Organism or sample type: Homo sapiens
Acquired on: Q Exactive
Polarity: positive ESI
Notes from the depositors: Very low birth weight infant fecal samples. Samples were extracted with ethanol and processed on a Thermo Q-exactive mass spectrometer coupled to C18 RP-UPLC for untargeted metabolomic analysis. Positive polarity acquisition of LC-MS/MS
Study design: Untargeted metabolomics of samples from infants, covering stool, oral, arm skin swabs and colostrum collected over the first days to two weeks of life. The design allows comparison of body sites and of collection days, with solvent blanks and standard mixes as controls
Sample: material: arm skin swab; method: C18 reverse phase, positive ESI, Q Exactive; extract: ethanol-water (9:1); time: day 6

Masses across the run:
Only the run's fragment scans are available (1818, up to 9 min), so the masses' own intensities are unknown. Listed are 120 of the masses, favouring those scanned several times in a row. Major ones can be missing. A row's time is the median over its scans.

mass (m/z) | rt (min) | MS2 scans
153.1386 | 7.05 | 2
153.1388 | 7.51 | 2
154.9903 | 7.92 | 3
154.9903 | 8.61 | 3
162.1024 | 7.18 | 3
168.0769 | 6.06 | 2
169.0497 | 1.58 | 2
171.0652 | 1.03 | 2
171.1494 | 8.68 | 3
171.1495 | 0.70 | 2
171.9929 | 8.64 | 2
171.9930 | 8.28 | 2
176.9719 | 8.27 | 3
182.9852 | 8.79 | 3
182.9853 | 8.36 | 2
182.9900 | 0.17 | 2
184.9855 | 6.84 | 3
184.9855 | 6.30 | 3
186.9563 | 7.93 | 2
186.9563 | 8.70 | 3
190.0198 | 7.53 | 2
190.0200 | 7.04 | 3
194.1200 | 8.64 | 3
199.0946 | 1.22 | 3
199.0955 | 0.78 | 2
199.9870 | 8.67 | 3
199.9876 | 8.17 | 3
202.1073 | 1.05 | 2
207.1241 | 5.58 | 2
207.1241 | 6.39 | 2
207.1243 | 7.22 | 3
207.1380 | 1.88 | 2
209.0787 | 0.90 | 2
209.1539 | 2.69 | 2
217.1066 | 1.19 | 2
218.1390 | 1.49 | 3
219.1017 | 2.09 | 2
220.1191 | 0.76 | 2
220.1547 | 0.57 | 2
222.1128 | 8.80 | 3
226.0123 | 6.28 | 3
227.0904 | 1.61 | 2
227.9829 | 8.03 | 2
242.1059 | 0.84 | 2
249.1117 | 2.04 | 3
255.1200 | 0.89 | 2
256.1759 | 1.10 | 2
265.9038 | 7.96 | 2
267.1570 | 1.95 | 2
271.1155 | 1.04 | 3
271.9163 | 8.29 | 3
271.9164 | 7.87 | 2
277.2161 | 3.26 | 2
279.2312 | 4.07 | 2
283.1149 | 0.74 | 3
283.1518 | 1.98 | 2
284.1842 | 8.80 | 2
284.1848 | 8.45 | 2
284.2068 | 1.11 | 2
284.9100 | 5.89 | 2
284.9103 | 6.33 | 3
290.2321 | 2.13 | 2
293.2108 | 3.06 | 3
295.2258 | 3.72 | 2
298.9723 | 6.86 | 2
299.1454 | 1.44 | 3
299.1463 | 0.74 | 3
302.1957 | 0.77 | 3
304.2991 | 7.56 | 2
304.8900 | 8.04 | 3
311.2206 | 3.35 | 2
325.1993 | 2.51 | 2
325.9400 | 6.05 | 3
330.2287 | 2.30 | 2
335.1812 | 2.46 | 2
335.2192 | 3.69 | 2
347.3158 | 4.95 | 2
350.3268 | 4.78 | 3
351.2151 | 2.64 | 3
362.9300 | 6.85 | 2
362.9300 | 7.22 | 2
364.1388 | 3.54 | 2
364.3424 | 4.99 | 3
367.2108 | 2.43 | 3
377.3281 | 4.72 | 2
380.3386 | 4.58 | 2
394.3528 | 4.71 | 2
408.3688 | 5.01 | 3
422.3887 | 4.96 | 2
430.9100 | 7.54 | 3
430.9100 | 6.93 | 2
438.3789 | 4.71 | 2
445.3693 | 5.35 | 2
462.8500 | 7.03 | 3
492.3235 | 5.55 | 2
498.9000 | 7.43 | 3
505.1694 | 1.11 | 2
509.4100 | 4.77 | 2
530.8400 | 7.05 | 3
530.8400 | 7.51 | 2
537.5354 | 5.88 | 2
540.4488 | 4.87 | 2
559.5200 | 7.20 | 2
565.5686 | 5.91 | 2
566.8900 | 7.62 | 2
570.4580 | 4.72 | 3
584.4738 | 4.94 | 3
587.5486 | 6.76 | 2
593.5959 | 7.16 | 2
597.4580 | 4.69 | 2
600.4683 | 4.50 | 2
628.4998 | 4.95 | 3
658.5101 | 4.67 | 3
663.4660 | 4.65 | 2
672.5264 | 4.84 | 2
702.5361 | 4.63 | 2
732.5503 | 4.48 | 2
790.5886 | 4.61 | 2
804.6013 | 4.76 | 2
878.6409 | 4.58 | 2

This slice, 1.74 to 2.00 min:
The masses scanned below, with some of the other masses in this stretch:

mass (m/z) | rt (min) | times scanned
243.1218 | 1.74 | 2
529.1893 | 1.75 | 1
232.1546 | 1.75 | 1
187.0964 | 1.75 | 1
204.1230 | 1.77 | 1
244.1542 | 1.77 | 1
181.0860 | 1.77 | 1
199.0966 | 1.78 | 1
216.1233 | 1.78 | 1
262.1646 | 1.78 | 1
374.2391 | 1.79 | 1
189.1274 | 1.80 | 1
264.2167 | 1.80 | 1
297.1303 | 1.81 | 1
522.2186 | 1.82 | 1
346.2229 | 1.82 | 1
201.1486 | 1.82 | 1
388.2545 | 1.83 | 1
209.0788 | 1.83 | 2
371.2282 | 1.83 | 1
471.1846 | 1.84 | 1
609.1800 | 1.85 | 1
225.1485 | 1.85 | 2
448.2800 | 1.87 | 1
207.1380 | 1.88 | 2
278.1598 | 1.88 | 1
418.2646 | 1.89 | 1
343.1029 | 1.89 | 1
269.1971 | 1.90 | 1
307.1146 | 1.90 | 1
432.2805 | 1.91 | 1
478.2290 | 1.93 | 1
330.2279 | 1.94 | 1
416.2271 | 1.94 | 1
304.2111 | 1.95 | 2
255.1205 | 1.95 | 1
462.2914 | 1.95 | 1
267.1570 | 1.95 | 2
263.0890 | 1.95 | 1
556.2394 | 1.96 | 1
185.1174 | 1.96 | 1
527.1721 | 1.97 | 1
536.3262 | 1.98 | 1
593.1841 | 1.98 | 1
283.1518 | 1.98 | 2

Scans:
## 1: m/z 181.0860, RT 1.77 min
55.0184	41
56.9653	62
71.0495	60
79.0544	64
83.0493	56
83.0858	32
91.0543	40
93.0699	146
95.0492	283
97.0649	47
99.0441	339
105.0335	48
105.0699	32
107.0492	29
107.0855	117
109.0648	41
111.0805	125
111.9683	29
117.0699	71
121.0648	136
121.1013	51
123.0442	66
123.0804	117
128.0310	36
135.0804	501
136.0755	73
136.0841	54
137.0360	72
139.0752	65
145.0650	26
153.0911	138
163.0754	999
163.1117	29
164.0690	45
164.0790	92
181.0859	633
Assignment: Ion formula C10H13O3+; adduct and structure open. Confidence 1.00.
Peaks: 55.0184 = C3H3O+ | 71.0495 = C4H7O+ | 79.0544 = C6H7+ | 83.0493 = C5H7O+ (C5H6O2 lost) | 91.0543 = C7H7+ (C3H6O3 lost) | 93.0699 = C7H9+ (C3H4O3 lost) | 95.0492 = C6H7O+ (C4H6O2 lost) | 97.0649 = C6H9O+ (C4H4O2 lost) | 99.0441 = C5H7O2+ (C5H6O lost) | 105.0335 = C7H5O+ (C3H8O2 lost) | 107.0855 = C8H11+ (C2H2O3 lost) | 109.0648 = C7H9O+ (C3H4O2 lost) | 111.0805 = C7H11O+ (C3H2O2 lost) | 117.0699 = C9H9+ (CH2O2 + H2O lost) | 121.0648 = C8H9O+ (C2H4O2 lost) | 123.0442 = C7H7O2+ (C3H6O lost) | 123.0804 = C8H11O+ (C2H2O2 lost) | 135.0804 = C9H11O+ (CH2O2 lost) | 139.0752 = C8H11O2+ (C2H2O lost) | 153.0911 = C9H13O2+ (CO lost) | 163.0754 = C10H11O2+ (H2O lost) | 181.0859 = precursor

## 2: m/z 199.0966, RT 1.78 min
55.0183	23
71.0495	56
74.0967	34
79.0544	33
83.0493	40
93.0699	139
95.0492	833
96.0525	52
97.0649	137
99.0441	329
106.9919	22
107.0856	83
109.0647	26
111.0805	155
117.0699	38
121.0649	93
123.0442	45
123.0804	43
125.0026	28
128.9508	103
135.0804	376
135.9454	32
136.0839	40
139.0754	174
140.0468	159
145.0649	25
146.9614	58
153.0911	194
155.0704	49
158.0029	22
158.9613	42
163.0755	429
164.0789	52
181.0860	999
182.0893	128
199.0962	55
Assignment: Ion formula C10H15O4+; adduct and structure open. Confidence 1.00.
Peaks: 71.0495 = C4H7O+ | 83.0493 = C5H7O+ | 93.0699 = C7H9+ | 95.0492 = C6H7O+ | 97.0649 = C6H9O+ | 99.0441 = C5H7O2+ | 107.0856 = C8H11+ (C2H4O4 lost) | 111.0805 = C7H11O+ (C3H4O3 lost) | 121.0649 = C8H9O+ (C2H6O3 lost) | 123.0442 = C7H7O2+ (C3H8O2 lost) | 123.0804 = C8H11O+ (C2H4O3 lost) | 135.0804 = C9H11O+ (CH2O2 + H2O lost) | 139.0754 = C8H11O2+ (C2H4O2 lost) | 140.0468 = C7H8O3+• | 153.0911 = C9H13O2+ (CH2O2 lost) | 155.0704 = C8H11O3+ (C2H4O lost) | 163.0755 = C10H11O2+ (2 H2O lost) | 181.0860 = C10H13O3+ (H2O lost) | 199.0962 = precursor

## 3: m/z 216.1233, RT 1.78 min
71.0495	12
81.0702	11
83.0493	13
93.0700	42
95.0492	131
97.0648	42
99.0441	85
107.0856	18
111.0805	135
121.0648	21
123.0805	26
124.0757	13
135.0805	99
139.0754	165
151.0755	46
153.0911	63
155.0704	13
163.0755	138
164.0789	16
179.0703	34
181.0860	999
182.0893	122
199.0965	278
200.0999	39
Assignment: Likely formula C10H14O4 ([M+NH4]+, ion C10H18NO4+). Confidence 0.97.
Peaks: 93.0700 = C7H9+ | 95.0492 = C6H7O+ | 97.0648 = C6H9O+ | 99.0441 = C5H7O2+ | 111.0805 = C7H11O+ | 135.0805 = C9H11O+ | 139.0754 = C8H11O2+ (C2H7NO2 lost) | 151.0755 = C9H11O2+ | 153.0911 = C9H13O2+ (CH5NO2 lost) | 163.0755 = C10H11O2+ (2 H2O + NH3 lost) | 181.0860 = C10H13O3+ (H2O + NH3 lost) | 199.0965 = C10H15O4+ (NH3 lost)
Candidates for C10H14O4 [M+NH4]+, with the chance of each: 1-(2-methyl-5-oxooxolan-2-yl)pentane-1,4-dione, CC(=O)CCC(=O)C1(C)CCC(=O)O1, p=15% | 5-methyl-5-[(5-oxooxolan-2-yl)methyl]oxolan-2-one, CC1(CC2CCC(=O)O2)CCC(=O)O1, p=3% | none of these, p=82%

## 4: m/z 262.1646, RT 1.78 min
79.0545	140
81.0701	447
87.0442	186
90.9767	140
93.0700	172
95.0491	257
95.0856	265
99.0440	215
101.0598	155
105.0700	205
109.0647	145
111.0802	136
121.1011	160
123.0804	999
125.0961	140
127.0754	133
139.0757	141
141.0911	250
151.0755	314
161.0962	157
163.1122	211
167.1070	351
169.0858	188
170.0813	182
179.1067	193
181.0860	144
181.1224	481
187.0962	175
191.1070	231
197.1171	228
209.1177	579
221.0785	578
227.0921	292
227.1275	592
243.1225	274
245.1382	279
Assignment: Likely formula C12H20O5 ([M+NH4]+, ion C12H24NO5+). Confidence 0.92.
Peaks: 79.0545 = C6H7+ | 81.0701 = C6H9+ | 87.0442 = C4H7O2+ | 93.0700 = C7H9+ | 95.0491 = C6H7O+ | 95.0856 = C7H11+ | 99.0440 = C5H7O2+ | 101.0598 = C5H9O2+ | 105.0700 = C8H9+ | 109.0647 = C7H9O+ | 111.0802 = C7H11O+ | 121.1011 = C9H13+ | 123.0804 = C8H11O+ | 125.0961 = C8H13O+ | 127.0754 = C7H11O2+ | 139.0757 = C8H11O2+ | 141.0911 = C8H13O2+ | 151.0755 = C9H11O2+ | 161.0962 = C11H13O+ | 163.1122 = C11H15O+ | 167.1070 = C10H15O2+ | 169.0858 = C9H13O3+ | 179.1067 = C11H15O2+ | 181.0860 = C10H13O3+ | 181.1224 = C11H17O2+ | 187.0962 = C9H15O4+ (C3H9NO lost) | 191.1070 = C12H15O2+ | 197.1171 = C11H17O3+ | 209.1177 = C12H17O3+ (2 H2O + NH3 lost) | 227.1275 = C12H19O4+ (H2O + NH3 lost) | 245.1382 = C12H21O5+ (NH3 lost)

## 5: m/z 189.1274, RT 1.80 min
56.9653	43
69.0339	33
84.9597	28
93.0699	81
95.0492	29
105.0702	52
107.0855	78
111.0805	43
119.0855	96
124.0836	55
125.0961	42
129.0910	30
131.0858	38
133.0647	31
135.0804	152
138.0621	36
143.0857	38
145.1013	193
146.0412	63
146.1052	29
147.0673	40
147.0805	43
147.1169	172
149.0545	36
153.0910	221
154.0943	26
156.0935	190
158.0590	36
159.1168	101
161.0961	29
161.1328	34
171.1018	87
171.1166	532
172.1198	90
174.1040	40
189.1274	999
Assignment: Ion formula C13H17O+; adduct and structure open. Confidence 0.99.
Peaks: 69.0339 = C4H5O+ | 93.0699 = C7H9+ (C6H8O lost) | 95.0492 = C6H7O+ (C7H10 lost) | 105.0702 = C8H9+ (C5H8O lost) | 107.0855 = C8H11+ (C5H6O lost) | 111.0805 = C7H11O+ (C6H6 lost) | 119.0855 = C9H11+ (C4H6O lost) | 125.0961 = C8H13O+ (C5H4 lost) | 131.0858 = C10H11+ (C3H6O lost) | 133.0647 = C9H9O+ (C4H8 lost) | 135.0804 = C9H11O+ (C4H6 lost) | 143.0857 = C11H11+ (C2H6O lost) | 145.1013 = C11H13+ (C2H4O lost) | 147.0805 = C10H11O+ (C3H6 lost) | 147.1169 = C11H15+ (C2H2O lost) | 156.0935 = C12H12+• | 159.1168 = C12H15+ (CH2O lost) | 161.0961 = C11H13O+ (C2H4 lost) | 161.1328 = C12H17+ (CO lost) | 171.1166 = C13H15+ (H2O lost) | 189.1274 = precursor

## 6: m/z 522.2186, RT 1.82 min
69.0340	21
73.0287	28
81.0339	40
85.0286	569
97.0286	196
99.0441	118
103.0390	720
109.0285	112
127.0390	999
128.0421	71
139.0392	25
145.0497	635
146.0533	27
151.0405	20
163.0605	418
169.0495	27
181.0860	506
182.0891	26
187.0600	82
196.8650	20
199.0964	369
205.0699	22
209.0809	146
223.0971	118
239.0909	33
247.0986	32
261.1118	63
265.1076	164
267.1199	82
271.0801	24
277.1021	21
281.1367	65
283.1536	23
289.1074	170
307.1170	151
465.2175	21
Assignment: Likely formula C22H32O13 ([M+NH4]+, ion C22H36NO13+). Confidence 0.99.
Peaks: 81.0339 = C5H5O+ | 85.0286 = C4H5O2+ | 97.0286 = C5H5O2+ | 99.0441 = C5H7O2+ | 103.0390 = C4H7O3+ | 109.0285 = C6H5O2+ | 127.0390 = C6H7O3+ | 145.0497 = C6H9O4+ | 163.0605 = C6H11O5+ | 181.0860 = C10H13O3+ | 187.0600 = C8H11O5+ | 199.0964 = C10H15O4+ | 209.0809 = C11H13O4+ | 223.0971 = C12H15O4+ | 261.1118 = C15H17O4+ | 265.1076 = C14H17O5+

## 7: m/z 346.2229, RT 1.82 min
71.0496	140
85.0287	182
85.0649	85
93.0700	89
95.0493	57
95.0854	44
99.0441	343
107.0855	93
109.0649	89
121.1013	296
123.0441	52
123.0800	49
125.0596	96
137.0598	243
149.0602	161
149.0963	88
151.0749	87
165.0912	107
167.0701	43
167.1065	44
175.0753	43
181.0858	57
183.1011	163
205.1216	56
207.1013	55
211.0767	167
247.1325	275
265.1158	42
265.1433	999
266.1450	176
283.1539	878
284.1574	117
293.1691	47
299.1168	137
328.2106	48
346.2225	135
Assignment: Ion formula probably C17H32NO6+. Confidence 0.59.
Peaks: 71.0496 = C4H7O+ | 85.0287 = C4H5O2+ | 85.0649 = C5H9O+ | 93.0700 = C7H9+ | 95.0493 = C6H7O+ | 95.0854 = C7H11+ | 99.0441 = C5H7O2+ | 107.0855 = C8H11+ | 109.0649 = C7H9O+ | 121.1013 = C9H13+ | 123.0441 = C7H7O2+ | 123.0800 = C8H11O+ | 125.0596 = C7H9O2+ | 137.0598 = C8H9O2+ | 149.0602 = C9H9O2+ | 149.0963 = C10H13O+ | 151.0749 = C9H11O2+ | 165.0912 = C10H13O2+ | 167.0701 = C9H11O3+ | 167.1065 = C10H15O2+ | 175.0753 = C11H11O2+ | 181.0858 = C10H13O3+ | 183.1011 = C10H15O3+ | 247.1325 = C15H19O3+ | 265.1433 = C15H21O4+ | 283.1539 = C15H23O5+ | 328.2106 = C17H30NO5+ (H2O lost) | 346.2225 = precursor

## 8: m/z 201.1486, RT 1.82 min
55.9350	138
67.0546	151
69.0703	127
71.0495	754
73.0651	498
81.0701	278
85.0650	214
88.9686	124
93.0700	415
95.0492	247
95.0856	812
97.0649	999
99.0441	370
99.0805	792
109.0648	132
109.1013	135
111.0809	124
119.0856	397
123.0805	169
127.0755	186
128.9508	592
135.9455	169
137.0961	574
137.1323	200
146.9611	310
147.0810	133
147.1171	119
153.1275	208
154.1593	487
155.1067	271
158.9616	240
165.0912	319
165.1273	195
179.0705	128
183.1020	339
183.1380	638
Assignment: Ion formula C11H21O3+; adduct and structure open. Confidence 1.00.
Peaks: 67.0546 = C5H7+ | 69.0703 = C5H9+ | 71.0495 = C4H7O+ | 73.0651 = C4H9O+ | 81.0701 = C6H9+ | 85.0650 = C5H9O+ | 93.0700 = C7H9+ | 95.0492 = C6H7O+ | 95.0856 = C7H11+ | 97.0649 = C6H9O+ | 99.0441 = C5H7O2+ | 99.0805 = C6H11O+ | 109.0648 = C7H9O+ | 109.1013 = C8H13+ (C3H8O3 lost) | 111.0809 = C7H11O+ (C4H10O2 lost) | 119.0856 = C9H11+ | 123.0805 = C8H11O+ | 127.0755 = C7H11O2+ (C4H10O lost) | 137.0961 = C9H13O+ | 137.1323 = C10H17+ (CH2O2 + H2O lost) | 147.1171 = C11H15+ (3 H2O lost) | 153.1275 = C10H17O+ (CH4O2 lost) | 155.1067 = C9H15O2+ (C2H6O lost) | 165.1273 = C11H17O+ (2 H2O lost) | 183.1380 = C11H19O2+ (H2O lost)

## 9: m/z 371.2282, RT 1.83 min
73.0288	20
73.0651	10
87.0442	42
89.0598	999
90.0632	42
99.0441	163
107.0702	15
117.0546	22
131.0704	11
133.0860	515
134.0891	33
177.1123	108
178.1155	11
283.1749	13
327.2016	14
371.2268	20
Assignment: [M+H]+ of C16H34O9: Octaethylene glycol, OCCOCCOCCOCCOCCOCCOCCOCCO. Confidence 0.91. Likely class: Organooxygen compounds.
Peaks: 87.0442 = C4H7O2+ | 89.0598 = C4H9O2+ (*CCOCCO) | 99.0441 = C5H7O2+ | 133.0860 = C6H13O3+ (*CCOCCOCCO) | 177.1123 = C8H17O4+ (*CCOCCOCCOCCO) | 371.2268 = precursor
Candidates for C16H34O9 [M+H]+, with the chance of each: Octaethylene glycol, OCCOCCOCCOCCOCCOCCOCCOCCO, p=91% | none of these, p=9%

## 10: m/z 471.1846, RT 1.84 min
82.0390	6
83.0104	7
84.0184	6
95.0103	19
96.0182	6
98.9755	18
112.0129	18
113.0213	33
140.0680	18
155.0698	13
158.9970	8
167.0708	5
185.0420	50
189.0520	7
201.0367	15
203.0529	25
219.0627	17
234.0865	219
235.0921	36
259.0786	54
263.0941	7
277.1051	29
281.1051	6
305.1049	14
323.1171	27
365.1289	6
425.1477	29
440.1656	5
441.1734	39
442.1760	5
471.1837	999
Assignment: Likely formula C20H32O11 ([M+Na]+, ion C20H32NaO11+). Confidence 0.97. Likely class: Benzene and substituted derivatives.
Peaks: 95.0103 = C3H4NaO2+ | 113.0213 = C3H6NaO3+ | 155.0698 = C8H11O3+ | 185.0420 = C6H10NaO5+ | 201.0367 = C6H10NaO6+ | 203.0529 = C6H12NaO6+ | 219.0627 = C10H12NaO4+ | 234.0865 = C11H15NaO4+• | 259.0786 = C9H16NaO7+ | 277.1051 = C13H18NaO5+ | 441.1734 = C19H30NaO10+ (CH2O lost) | 471.1837 = precursor
Candidates for C20H32O11 [M+Na]+, with the chance of each: COc1cc(CCCO)cc(OC)c1OC(CO)COC1OC(CO)C(O)C(O)C1O (in silico), p=19% | COc1cc(OC(CO)COC2OC(CO)C(O)C(O)C2O)c(OC)cc1CCCO, p=13% | none of these, p=68%

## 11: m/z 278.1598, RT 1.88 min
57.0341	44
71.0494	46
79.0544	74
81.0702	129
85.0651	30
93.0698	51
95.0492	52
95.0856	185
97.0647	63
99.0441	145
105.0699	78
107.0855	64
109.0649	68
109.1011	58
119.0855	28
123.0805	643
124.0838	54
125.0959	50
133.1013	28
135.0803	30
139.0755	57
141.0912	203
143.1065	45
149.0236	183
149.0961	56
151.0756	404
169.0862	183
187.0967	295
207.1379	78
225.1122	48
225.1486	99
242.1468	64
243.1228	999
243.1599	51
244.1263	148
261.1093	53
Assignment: Likely formula C12H20O6 ([M+NH4]+, ion C12H24NO6+). Confidence 0.96.
Peaks: 57.0341 = C3H5O+ | 71.0494 = C4H7O+ | 79.0544 = C6H7+ | 81.0702 = C6H9+ | 93.0698 = C7H9+ | 95.0492 = C6H7O+ | 95.0856 = C7H11+ | 97.0647 = C6H9O+ | 99.0441 = C5H7O2+ | 105.0699 = C8H9+ | 107.0855 = C8H11+ | 109.0649 = C7H9O+ | 109.1011 = C8H13+ | 123.0805 = C8H11O+ | 125.0959 = C8H13O+ | 139.0755 = C8H11O2+ | 141.0912 = C8H13O2+ | 143.1065 = C8H15O2+ | 149.0236 = C8H5O3+ | 149.0961 = C10H13O+ | 151.0756 = C9H11O2+ | 169.0862 = C9H13O3+ | 187.0967 = C9H15O4+ (C3H9NO2 lost) | 225.1122 = C12H17O4+ (2 H2O + NH3 lost) | 243.1228 = C12H19O5+ (H2O + NH3 lost)

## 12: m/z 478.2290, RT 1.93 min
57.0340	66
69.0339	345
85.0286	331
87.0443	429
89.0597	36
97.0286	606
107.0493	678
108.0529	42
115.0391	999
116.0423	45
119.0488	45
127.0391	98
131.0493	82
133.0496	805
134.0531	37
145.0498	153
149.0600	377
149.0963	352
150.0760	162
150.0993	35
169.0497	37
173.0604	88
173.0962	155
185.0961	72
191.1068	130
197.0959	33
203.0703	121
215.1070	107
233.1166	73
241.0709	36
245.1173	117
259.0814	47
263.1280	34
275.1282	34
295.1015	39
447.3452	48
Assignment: Level 2: C21H32O11 | [M+NH4]+ | C(C)(CCc1ccc(O)cc1)OC1OC(COC2OCC(O)(CO)C2O)C(O)C(O)C1O A positional isomer or stereoisomer could give the same spectrum.
Peaks: 57.0340 = C3H5O+ | 69.0339 = C4H5O+ | 85.0286 = C4H5O2+ | 87.0443 = C4H7O2+ | 97.0286 = C5H5O2+ | 107.0493 = C7H7O+ | 115.0391 = C5H7O3+ | 119.0488 = C8H7O+ | 127.0391 = C6H7O3+ | 131.0493 = C9H7O+ | 133.0496 = C5H9O4+ | 145.0498 = C6H9O4+ | 149.0600 = C9H9O2+ | 149.0963 = C10H13O+ | 150.0760 = C5H12NO4+ | 169.0497 = C8H9O4+ | 173.0604 = C11H9O2+ | 173.0962 = C12H13O+ | 185.0961 = C13H13O+ | 191.1068 = C12H15O2+ | 197.0959 = C14H13O+ | 203.0703 = C12H11O3+ | 215.1070 = C14H15O2+ | 233.1166 = C14H17O3+ | 245.1173 = C15H17O3+

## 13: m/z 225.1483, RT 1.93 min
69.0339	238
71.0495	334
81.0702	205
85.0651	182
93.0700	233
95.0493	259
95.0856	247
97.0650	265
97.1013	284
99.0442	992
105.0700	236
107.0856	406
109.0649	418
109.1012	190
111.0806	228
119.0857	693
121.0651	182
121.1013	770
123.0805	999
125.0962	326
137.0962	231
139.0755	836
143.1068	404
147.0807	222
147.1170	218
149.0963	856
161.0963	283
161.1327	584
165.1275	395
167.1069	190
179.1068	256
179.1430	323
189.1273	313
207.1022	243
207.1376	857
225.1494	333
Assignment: Ion formula C13H21O3+; adduct and structure open. Confidence 1.00.
Peaks: 69.0339 = C4H5O+ | 71.0495 = C4H7O+ | 81.0702 = C6H9+ | 85.0651 = C5H9O+ | 93.0700 = C7H9+ | 95.0493 = C6H7O+ | 95.0856 = C7H11+ | 97.0650 = C6H9O+ | 97.1013 = C7H13+ | 99.0442 = C5H7O2+ | 105.0700 = C8H9+ | 107.0856 = C8H11+ | 109.0649 = C7H9O+ | 109.1012 = C8H13+ | 111.0806 = C7H11O+ | 119.0857 = C9H11+ | 121.0651 = C8H9O+ | 121.1013 = C9H13+ | 123.0805 = C8H11O+ | 125.0962 = C8H13O+ | 137.0962 = C9H13O+ (C4H8O2 lost) | 139.0755 = C8H11O2+ (C5H10O lost) | 143.1068 = C8H15O2+ (C5H6O lost) | 147.0807 = C10H11O+ | 147.1170 = C11H15+ (C2H6O3 lost) | 149.0963 = C10H13O+ (C3H8O2 lost) | 161.0963 = C11H13O+ | 161.1327 = C12H17+ (CH2O2 + H2O lost) | 165.1275 = C11H17O+ (C2H4O2 lost) | 167.1069 = C10H15O2+ (C3H6O lost) | 179.1068 = C11H15O2+ (C2H6O lost) | 179.1430 = C12H19O+ (CH2O2 lost) | 189.1273 = C13H17O+ (2 H2O lost) | 207.1376 = C13H19O2+ (H2O lost) | 225.1494 = precursor

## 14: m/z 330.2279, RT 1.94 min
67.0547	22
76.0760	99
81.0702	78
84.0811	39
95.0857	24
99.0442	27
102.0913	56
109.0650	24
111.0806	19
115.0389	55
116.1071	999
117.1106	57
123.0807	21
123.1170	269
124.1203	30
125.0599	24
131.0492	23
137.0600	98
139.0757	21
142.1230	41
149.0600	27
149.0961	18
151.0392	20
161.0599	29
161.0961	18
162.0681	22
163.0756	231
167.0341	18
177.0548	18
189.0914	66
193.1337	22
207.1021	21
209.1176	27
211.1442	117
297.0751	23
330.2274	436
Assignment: Likely formula C17H31NO5 ([M+H]+, ion C17H32NO5+). Confidence 0.90. Likely class: Fatty Acyls.
Peaks: 76.0760 = C3H10NO+ | 81.0702 = C6H9+ | 102.0913 = C5H12NO+ | 115.0389 = C5H7O3+ | 116.1071 = C6H14NO+ | 123.1170 = C9H15+ | 137.0600 = C8H9O2+ | 142.1230 = C8H16NO+ | 163.0756 = C10H11O2+ | 330.2274 = precursor
Candidates for C17H31NO5 [M+H]+, with the chance of each: COCCN1C(C)(C)CC(OC(=O)CCCC(=O)O)CC1(C)C (in silico), p=9% | COCCN1C(C)(C)CC(OC(=O)CCC(=O)OC)CC1(C)C (in silico), p=6% | none of these, p=85%

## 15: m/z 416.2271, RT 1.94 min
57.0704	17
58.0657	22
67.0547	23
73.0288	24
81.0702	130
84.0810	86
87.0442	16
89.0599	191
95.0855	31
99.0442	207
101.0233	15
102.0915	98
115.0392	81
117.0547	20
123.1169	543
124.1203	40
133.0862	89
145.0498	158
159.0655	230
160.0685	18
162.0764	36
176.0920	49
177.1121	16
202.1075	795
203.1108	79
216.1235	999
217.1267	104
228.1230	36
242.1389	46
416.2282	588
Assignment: Likely formula C20H33NO8 ([M+H]+, ion C20H34NO8+). Confidence 0.96.
Peaks: 81.0702 = C6H9+ | 84.0810 = C5H10N+ | 89.0599 = C4H9O2+ | 99.0442 = C5H7O2+ | 102.0915 = C5H12NO+ | 115.0392 = C5H7O3+ | 123.1169 = C9H15+ | 133.0862 = C6H13O3+ | 145.0498 = C6H9O4+ | 159.0655 = C7H11O4+ | 176.0920 = C7H14NO4+ | 202.1075 = C9H16NO4+ | 216.1235 = C10H18NO4+ | 242.1389 = C12H20NO4+ | 416.2282 = precursor

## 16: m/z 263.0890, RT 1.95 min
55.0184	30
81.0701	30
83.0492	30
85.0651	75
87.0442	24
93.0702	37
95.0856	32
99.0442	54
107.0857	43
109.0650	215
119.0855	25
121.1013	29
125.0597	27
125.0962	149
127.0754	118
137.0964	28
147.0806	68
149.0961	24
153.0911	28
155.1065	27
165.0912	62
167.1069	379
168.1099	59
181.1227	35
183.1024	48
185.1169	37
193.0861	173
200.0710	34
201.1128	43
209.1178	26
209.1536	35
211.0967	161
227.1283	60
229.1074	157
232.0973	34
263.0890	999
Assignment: Likely formula C12H16O5 ([M+Na]+, ion C12H16NaO5+). Confidence 0.93. Likely class: Benzene and substituted derivatives. This ion alone may not settle the call.
Peaks: 55.0184 = C3H3O+ | 81.0701 = C6H9+ | 83.0492 = C5H7O+ | 85.0651 = C5H9O+ | 87.0442 = C4H7O2+ | 93.0702 = C7H9+ | 95.0856 = C7H11+ | 99.0442 = C5H7O2+ | 107.0857 = C8H11+ | 109.0650 = C7H9O+ | 119.0855 = C9H11+ | 121.1013 = C9H13+ | 125.0597 = C7H9O2+ | 125.0962 = C8H13O+ | 127.0754 = C7H11O2+ | 137.0964 = C9H13O+ | 147.0806 = C10H11O+ | 149.0961 = C10H13O+ | 153.0911 = C9H13O2+ | 155.1065 = C9H15O2+ | 165.0912 = C10H13O2+ (C2H3NaO3 lost) | 167.1069 = C10H15O2+ (C2HNaO3 lost) | 183.1024 = C10H15O3+ (C2HNaO2 lost) | 193.0861 = C11H13O3+ (CH3NaO2 lost) | 211.0967 = C11H15O4+ (CHNaO lost) | 263.0890 = precursor

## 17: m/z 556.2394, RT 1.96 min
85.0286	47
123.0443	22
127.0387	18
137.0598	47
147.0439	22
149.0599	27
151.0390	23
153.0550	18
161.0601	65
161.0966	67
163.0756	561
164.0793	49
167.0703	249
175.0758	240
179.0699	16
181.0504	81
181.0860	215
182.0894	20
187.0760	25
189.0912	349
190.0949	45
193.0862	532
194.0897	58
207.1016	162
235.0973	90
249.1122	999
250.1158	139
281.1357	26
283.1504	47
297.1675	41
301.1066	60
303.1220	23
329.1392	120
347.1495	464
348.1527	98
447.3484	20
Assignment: Likely formula C26H34O12 ([M+NH4]+, ion C26H38NO12+). Confidence 0.99.
Peaks: 85.0286 = C4H5O2+ | 137.0598 = C8H9O2+ | 161.0601 = C10H9O2+ | 161.0966 = C11H13O+ | 163.0756 = C10H11O2+ | 167.0703 = C9H11O3+ | 175.0758 = C11H11O2+ | 181.0504 = C9H9O4+ | 181.0860 = C10H13O3+ | 189.0912 = C12H13O2+ | 193.0862 = C11H13O3+ | 207.1016 = C12H15O3+ | 235.0973 = C13H15O4+ | 249.1122 = C14H17O4+ | 301.1066 = C17H17O5+ | 329.1392 = C19H21O5+ | 347.1495 = C19H23O6+

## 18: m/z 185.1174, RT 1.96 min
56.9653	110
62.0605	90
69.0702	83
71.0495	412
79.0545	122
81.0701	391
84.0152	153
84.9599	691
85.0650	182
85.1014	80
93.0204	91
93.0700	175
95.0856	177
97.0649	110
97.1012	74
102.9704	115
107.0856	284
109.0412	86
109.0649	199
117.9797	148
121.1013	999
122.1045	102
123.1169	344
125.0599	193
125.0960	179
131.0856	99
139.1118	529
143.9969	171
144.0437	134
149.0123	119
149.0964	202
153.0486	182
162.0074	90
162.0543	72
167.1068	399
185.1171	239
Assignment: Likely formula C10H16O3 ([M+H]+, ion C10H17O3+). Confidence 0.95.
Peaks: 69.0702 = C5H9+ | 71.0495 = C4H7O+ | 79.0545 = C6H7+ | 81.0701 = C6H9+ | 85.0650 = C5H9O+ | 85.1014 = C6H13+ | 93.0700 = C7H9+ (C3H8O3 lost) | 95.0856 = C7H11+ (C3H6O3 lost) | 97.0649 = C6H9O+ (C4H8O2 lost) | 97.1012 = C7H13+ (C3H4O3 lost) | 107.0856 = C8H11+ (C2H6O3 lost) | 109.0649 = C7H9O+ (C3H8O2 lost) | 121.1013 = C9H13+ (CH2O2 + H2O lost) | 123.1169 = C9H15+ (CH2O3 lost) | 125.0599 = C7H9O2+ (C3H8O lost) | 125.0960 = C8H13O+ (C2H4O2 lost) | 131.0856 = C10H11+ (3 H2O lost) | 139.1118 = C9H15O+ (CH2O2 lost) | 149.0964 = C10H13O+ (2 H2O lost) | 167.1068 = C10H15O2+ (H2O lost) | 185.1171 = precursor

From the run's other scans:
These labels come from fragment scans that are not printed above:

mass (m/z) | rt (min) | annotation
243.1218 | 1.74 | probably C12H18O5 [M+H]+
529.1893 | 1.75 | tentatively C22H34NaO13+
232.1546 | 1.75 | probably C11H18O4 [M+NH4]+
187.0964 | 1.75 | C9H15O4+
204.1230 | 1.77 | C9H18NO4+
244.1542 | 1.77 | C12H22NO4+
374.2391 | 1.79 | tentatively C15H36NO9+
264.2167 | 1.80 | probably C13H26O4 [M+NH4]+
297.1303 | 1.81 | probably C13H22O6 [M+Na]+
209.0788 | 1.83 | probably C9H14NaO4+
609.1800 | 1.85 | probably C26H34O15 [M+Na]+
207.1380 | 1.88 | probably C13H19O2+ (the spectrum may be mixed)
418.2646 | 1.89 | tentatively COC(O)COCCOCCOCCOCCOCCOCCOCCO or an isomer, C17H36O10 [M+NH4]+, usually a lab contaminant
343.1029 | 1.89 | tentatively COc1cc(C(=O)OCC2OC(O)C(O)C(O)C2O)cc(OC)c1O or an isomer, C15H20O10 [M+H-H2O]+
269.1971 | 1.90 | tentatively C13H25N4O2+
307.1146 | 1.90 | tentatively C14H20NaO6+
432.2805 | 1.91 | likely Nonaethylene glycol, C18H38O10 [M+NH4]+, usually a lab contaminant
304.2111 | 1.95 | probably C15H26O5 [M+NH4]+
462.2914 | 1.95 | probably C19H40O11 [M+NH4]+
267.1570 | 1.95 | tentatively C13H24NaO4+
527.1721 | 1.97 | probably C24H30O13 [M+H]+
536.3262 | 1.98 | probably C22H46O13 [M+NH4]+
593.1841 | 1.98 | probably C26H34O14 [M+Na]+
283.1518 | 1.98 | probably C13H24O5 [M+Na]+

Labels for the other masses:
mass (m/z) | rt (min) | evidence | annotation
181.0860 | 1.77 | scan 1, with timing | probably [M+H-H2O]+ of the molecule that gives 216.1233 (C10H14O4)
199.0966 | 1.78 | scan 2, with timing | probably [M+H]+ of the molecule that gives 216.1233 (C10H14O4)
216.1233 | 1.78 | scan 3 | probably C10H14O4 [M+NH4]+
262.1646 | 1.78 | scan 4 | probably C12H20O5 [M+NH4]+
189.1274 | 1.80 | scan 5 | C13H17O+
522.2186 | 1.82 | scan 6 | probably C22H32O13 [M+NH4]+
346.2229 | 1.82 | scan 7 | tentatively C17H32NO6+
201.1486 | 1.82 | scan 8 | C11H21O3+
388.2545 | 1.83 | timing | probably [M+NH4]+ of the molecule that gives 371.2282 (Octaethylene glycol), usually a lab contaminant
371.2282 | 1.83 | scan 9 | Octaethylene glycol, C16H34O9 [M+H]+, usually a lab contaminant
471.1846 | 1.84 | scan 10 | probably C20H32O11 [M+Na]+
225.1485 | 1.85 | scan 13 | C13H21O3+
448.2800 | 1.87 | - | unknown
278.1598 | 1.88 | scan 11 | probably C12H20O6 [M+NH4]+
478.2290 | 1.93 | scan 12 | putatively CC(CCc1ccc(O)cc1)OC1OC(COC2OCC(O)(CO)C2O)C(O)C(O)C1O or an isomer, C21H32O11 [M+NH4]+
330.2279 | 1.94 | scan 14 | probably C17H31NO5 [M+H]+
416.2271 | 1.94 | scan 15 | probably C20H33NO8 [M+H]+
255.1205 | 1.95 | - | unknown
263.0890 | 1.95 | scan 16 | probably C12H16O5 [M+Na]+
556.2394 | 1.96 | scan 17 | probably C26H34O12 [M+NH4]+
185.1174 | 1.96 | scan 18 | probably C10H16O3 [M+H]+

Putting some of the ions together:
- At 1.78 min, 3 masses probably come from one molecule, C10H14O4: 216.1233 [M+NH4]+, 199.0966 [M+H]+ and 181.0860 [M+H-H2O]+.
- At 1.83 min, 2 masses probably come from one molecule, Octaethylene glycol (C16H34O9), usually a lab contaminant: 371.2282 [M+H]+ and 388.2545 [M+NH4]+.